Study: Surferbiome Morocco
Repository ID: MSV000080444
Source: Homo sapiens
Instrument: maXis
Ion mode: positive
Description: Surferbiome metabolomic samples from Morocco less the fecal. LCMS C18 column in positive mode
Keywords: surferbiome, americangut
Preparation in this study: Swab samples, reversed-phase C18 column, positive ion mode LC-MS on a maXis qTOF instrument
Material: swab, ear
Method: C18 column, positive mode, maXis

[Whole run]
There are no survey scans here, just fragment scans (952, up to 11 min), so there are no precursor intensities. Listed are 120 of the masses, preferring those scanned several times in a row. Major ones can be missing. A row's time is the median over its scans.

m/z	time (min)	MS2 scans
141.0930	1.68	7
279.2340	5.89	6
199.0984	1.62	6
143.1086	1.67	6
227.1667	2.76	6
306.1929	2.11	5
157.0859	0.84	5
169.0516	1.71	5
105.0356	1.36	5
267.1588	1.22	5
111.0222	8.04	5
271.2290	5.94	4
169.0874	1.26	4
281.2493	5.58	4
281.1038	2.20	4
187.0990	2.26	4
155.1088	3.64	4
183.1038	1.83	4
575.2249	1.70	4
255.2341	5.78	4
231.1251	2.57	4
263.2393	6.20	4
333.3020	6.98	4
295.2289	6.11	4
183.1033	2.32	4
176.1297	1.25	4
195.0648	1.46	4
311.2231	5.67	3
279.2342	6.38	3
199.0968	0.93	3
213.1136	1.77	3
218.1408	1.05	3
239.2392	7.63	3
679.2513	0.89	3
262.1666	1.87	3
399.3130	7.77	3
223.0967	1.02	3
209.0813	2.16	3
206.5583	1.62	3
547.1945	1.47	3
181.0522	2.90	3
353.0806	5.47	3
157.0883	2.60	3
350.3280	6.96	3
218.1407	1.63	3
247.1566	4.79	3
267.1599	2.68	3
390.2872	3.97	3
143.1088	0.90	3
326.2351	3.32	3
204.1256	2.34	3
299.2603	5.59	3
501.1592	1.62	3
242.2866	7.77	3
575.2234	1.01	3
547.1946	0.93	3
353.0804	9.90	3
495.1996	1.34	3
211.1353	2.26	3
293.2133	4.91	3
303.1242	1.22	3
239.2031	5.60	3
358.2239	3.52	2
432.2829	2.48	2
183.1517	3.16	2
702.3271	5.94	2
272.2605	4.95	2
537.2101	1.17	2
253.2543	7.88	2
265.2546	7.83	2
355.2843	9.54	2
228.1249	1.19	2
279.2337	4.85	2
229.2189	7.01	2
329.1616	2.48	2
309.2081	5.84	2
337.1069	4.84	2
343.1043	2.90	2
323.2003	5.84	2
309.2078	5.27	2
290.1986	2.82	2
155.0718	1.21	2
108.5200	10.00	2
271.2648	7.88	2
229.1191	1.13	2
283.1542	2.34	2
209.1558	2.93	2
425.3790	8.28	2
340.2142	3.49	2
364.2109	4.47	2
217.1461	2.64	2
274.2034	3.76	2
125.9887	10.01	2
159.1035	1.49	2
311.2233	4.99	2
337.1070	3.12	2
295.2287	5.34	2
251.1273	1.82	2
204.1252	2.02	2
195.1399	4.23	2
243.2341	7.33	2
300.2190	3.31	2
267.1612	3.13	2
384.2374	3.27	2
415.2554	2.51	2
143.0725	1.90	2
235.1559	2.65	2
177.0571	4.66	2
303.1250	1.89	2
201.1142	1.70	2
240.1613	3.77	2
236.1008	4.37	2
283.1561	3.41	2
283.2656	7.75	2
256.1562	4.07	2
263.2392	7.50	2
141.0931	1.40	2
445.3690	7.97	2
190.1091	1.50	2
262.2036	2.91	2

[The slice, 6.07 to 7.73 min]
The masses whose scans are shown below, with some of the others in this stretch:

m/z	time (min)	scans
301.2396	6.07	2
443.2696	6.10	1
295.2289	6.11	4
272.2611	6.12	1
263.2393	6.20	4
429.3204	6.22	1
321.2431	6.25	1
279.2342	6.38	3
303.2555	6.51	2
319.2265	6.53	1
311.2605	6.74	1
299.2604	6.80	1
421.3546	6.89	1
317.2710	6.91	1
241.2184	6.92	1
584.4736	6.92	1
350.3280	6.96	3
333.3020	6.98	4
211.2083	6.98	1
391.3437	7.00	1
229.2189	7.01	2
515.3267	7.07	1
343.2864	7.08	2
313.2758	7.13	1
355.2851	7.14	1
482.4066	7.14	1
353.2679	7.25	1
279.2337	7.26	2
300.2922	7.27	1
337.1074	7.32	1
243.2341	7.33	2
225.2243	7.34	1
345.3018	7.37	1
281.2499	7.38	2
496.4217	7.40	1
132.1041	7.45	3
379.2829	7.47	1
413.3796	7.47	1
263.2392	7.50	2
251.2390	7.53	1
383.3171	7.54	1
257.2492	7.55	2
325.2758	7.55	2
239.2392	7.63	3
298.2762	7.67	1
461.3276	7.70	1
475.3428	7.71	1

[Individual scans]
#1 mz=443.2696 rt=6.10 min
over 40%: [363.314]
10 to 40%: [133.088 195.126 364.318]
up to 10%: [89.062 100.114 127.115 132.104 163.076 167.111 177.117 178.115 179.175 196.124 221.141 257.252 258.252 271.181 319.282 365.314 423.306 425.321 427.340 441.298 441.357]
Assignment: [M+H]+ of C20H42O8S; probably CCCCCCCCCCCCOCCOCCOCCOCCOS(=O)(=O)O or a near isomer. Confidence 0.73. Class: Organic sulfuric acids and derivatives.
Peak formulas, by exact mass: 363.314 C20H43O5+ | 195.126 C8H19O5+ | 133.088 C6H13O3+ | 89.062 C4H9O2+

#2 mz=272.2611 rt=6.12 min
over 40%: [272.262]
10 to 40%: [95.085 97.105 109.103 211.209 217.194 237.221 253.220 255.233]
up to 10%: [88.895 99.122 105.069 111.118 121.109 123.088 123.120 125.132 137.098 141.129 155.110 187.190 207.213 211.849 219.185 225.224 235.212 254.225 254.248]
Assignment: Tentative composition C16H34NO2+.

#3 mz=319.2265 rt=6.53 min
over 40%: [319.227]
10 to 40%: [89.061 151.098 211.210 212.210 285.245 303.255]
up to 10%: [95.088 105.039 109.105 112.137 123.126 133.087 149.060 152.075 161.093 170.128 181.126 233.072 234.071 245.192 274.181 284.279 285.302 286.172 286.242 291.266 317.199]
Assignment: Tentative composition C18H32NaO3+. Another ion of the same compound would help confirm this.

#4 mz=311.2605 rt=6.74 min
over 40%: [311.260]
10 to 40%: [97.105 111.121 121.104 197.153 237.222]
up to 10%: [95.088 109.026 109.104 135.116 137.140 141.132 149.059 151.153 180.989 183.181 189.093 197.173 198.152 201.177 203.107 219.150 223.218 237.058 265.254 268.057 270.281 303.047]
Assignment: Tentative composition C19H35O3+.

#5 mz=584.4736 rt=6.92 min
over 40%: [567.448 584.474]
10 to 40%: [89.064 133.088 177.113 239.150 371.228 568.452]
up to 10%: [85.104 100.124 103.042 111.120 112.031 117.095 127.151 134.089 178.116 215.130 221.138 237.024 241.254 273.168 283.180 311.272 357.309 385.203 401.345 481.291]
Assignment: Tentative composition C30H66NO9+. Confidence 0.74.
Peak formulas, by exact mass: 584.474 C30H66NO9+ (precursor) | 568.452 C29H62NO9+ | 567.448 C30H63O9+ | 371.228 C16H35O9+ | 241.254 C16H33O+ | 239.150 C10H23O6+ | 221.138 C10H21O5+ | 215.130 C11H19O4+ | 177.113 C8H17O4+ | 133.088 C6H13O3+

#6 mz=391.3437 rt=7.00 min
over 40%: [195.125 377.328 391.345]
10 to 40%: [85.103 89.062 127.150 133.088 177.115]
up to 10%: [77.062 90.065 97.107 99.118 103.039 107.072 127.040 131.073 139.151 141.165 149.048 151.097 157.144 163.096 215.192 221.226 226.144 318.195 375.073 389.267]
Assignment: Tentative composition C22H47O5+. The call may need more than this one scan. Confidence 0.67.
Possible structures for C22H46O5 [M+H]+ (probability): 2-[2-[2-(2-tetradecoxyethoxy)ethoxy]ethoxy]ethanol, CCCCCCCCCCCCCCOCCOCCOCCOCCO: 33% | something else: 67%
Peak formulas, by exact mass: 391.345 C22H47O5+ (precursor) | 377.328 C21H45O5+ | 195.125 C8H19O5+ | 177.115 C8H17O4+ | 151.097 C6H15O4+ | 141.165 C10H21+ | 139.151 C10H19+ | 127.150 C9H19+ | 107.072 C4H11O3+ | 103.039 C4H7O3+ | 99.118 C7H15+ | 85.103 C6H13+ | 77.062 C3H9O2+

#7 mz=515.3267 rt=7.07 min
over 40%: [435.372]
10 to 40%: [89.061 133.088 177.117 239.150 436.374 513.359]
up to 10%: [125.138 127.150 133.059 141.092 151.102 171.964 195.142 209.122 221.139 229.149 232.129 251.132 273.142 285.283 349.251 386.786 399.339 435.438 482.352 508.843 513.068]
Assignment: Tentatively CCCCCCCCCCCCCCOCCOCCOCCOCCOCCOS(=O)(=O)O or a related isomer (C24H50O9S, [M+H]+). Confidence 0.56. Class: Organic sulfuric acids and derivatives.
Peak formulas, by exact mass: 435.372 C24H51O6+ | 285.283 C18H37O2+ | 141.092 C8H13O2+ | 133.088 C6H13O3+ | 127.150 C9H19+ | 89.061 C4H9O2+

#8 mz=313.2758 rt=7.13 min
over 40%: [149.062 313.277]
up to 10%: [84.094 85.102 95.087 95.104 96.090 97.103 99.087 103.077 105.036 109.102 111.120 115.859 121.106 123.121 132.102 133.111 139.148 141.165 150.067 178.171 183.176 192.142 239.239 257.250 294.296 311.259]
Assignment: Composition C19H37O3+; not identified further.

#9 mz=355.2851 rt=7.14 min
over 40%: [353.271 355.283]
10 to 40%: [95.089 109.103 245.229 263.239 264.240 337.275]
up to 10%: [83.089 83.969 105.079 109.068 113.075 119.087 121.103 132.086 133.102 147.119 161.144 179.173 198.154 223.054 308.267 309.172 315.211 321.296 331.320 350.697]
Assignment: Tentative composition C21H39O4+.

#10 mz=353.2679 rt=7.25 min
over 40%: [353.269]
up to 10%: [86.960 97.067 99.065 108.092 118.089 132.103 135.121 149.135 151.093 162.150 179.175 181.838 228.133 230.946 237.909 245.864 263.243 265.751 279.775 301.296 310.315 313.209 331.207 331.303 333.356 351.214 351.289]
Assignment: Composition C19H38NaO4+; not identified further. Another ion of the same compound would help confirm this.

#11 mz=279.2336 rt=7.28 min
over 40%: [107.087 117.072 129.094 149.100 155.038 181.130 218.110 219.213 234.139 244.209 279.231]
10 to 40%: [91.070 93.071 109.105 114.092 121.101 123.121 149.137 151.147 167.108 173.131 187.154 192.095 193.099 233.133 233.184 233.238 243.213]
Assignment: Tentative composition C18H31O2+.

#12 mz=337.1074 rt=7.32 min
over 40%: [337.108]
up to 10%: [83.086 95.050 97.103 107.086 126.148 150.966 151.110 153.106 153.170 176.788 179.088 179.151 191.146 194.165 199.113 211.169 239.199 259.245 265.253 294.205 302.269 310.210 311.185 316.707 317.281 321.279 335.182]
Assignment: Composition C18H18NaO5+; not identified further. Another ion of the same compound would help confirm this.

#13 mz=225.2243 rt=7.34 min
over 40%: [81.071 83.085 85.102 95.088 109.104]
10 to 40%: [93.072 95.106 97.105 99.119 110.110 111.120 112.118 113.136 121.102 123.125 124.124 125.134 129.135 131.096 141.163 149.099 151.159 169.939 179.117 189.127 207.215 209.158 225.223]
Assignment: C15H29O+; most likely C15H30O2 as [M+H-H2O]+. No structure assigned. This scan alone may not settle the call. Confidence 0.74.
Possible structures for C15H30O2 [M+H-H2O]+ (probability): Pentadecanoic acid, CCCCCCCCCCCCCCC(=O)O: 14% | something else: 86%
Peak formulas, by exact mass: 225.223 C15H29O+ (precursor) | 207.215 C15H27+ | 125.134 C9H17+ | 121.102 C9H13+ | 109.104 C8H13+ | 99.119 C7H15+ | 93.072 C7H9+ | 85.102 C6H13+ | 83.085 C6H11+ | 81.071 C6H9+

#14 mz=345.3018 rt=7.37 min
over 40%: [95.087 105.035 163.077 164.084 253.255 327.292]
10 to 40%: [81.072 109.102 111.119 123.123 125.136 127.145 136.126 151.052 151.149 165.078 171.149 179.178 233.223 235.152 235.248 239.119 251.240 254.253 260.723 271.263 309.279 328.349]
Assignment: C20H41O4+; most likely C20H40O4 as [M+H]+. No structure assigned.

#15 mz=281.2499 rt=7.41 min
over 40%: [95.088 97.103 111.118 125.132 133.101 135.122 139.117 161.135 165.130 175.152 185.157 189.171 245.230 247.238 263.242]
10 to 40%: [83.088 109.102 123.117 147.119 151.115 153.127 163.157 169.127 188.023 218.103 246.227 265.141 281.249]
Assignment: Composition C18H33O2+; not identified further.

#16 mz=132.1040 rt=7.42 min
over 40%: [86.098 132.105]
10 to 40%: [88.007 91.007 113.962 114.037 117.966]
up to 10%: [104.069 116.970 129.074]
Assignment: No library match. Formula: undetermined. Neutral losses: CH2O2 to 86.098. Fragments with one fitting formula: 86.098 C5H12N+.

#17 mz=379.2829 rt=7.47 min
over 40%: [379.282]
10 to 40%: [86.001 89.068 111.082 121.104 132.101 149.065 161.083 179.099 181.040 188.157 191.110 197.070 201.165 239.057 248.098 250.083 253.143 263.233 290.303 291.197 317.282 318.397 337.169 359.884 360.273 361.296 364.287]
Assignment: Composition C21H40NaO4+; not identified further. Another ion of the same compound would help confirm this. Some main peaks are unassigned, so the spectrum may be mixed.

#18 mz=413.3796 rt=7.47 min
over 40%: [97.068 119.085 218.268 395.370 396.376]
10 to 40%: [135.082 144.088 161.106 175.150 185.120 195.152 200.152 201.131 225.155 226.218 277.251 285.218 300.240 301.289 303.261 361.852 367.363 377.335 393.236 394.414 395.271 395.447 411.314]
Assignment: Tentative composition C29H49O+. Some main peaks are unassigned, so the spectrum may be mixed.

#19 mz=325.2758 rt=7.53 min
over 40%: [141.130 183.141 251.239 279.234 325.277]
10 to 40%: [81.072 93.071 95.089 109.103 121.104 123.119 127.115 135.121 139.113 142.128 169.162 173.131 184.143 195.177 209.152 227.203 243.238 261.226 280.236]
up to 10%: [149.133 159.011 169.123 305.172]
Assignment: C20H37O3+; most likely C20H36O3 as [M+H]+. No structure assigned. Confidence 0.84.
Peak formulas, by exact mass: 325.277 C20H37O3+ (precursor) | 279.234 C18H31O2+ | 261.226 C18H29O+ | 251.239 C17H31O+ | 227.203 C14H27O2+ | 195.177 C13H23O+ | 183.141 C11H19O2+ | 169.162 C11H21O+ | 169.123 C10H17O2+ | 149.133 C11H17+ | 141.130 C9H17O+ | 139.113 C9H15O+ | 123.119 C9H15+ | 109.103 C8H13+ | 93.071 C7H9+ | 81.072 C6H9+

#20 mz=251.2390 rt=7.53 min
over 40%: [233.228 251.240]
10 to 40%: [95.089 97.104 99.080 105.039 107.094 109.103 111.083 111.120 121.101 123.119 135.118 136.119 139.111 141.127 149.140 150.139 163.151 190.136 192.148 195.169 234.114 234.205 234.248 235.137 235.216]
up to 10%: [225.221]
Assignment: Composition C17H31O+; not identified further.

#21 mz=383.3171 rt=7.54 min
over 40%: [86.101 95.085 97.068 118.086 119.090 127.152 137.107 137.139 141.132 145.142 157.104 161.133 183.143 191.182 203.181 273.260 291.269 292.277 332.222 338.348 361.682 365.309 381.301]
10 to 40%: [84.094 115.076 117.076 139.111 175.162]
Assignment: Tentative composition C23H43O4+. Some main peaks are unassigned, so the spectrum may be mixed.

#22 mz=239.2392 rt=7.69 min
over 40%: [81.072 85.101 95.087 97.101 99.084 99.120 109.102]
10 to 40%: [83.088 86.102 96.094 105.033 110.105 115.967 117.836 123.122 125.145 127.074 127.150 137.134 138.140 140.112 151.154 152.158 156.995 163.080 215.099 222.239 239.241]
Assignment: Tentative composition C16H31O+.

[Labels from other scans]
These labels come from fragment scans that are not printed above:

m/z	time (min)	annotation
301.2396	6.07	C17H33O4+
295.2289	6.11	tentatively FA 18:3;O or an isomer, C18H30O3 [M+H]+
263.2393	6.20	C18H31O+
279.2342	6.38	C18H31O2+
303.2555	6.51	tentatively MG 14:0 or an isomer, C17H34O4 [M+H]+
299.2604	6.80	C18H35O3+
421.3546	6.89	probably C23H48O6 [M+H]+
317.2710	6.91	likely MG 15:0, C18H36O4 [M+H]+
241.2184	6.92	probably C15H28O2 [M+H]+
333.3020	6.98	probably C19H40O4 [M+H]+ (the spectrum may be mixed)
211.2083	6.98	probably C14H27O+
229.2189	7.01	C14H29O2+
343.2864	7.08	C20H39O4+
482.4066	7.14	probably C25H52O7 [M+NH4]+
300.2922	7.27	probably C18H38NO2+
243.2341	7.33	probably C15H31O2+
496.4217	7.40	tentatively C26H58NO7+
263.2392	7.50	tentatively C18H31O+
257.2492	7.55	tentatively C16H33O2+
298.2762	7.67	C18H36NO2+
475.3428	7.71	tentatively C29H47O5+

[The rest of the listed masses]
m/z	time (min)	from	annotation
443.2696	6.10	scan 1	likely CCCCCCCCCCCCOCCOCCOCCOCCOS(=O)(=O)O or an isomer, C20H42O8S [M+H]+, usually a lab contaminant
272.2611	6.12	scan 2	tentatively C16H34NO2+
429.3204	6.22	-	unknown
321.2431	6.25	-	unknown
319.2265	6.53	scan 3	tentatively C18H32NaO3+
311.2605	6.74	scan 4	tentatively C19H35O3+
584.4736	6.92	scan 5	tentatively C30H66NO9+
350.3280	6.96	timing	probably [M+NH4]+ of the molecule that gives 333.3020 (C19H40O4)
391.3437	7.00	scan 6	tentatively C22H47O5+
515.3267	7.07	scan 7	tentatively CCCCCCCCCCCCCCOCCOCCOCCOCCOCCOS(=O)(=O)O or an isomer, C24H50O9S [M+H]+, usually a lab contaminant
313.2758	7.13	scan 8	probably C19H37O3+
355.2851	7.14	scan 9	tentatively C21H39O4+
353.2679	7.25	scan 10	probably C19H38NaO4+
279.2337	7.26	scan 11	tentatively C18H31O2+
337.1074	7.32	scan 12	probably C18H18NaO5+
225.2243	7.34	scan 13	probably C15H30O2 [M+H-H2O]+
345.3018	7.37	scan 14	probably C20H40O4 [M+H]+
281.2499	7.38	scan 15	probably C18H33O2+
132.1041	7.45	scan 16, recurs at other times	unknown (perhaps background, or a peak's tail)
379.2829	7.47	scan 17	probably C21H40NaO4+ (the spectrum may be mixed)
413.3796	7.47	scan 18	tentatively C29H49O+ (the spectrum may be mixed)
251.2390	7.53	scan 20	probably C17H31O+
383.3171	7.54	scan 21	tentatively C23H43O4+ (the spectrum may be mixed)
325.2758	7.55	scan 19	probably C20H36O3 [M+H]+
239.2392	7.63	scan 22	tentatively C16H31O+
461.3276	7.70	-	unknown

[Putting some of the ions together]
- At 6.98 min, 2 masses probably come from one molecule, C19H40O4: 333.3020 [M+H]+ and 350.3280 [M+NH4]+.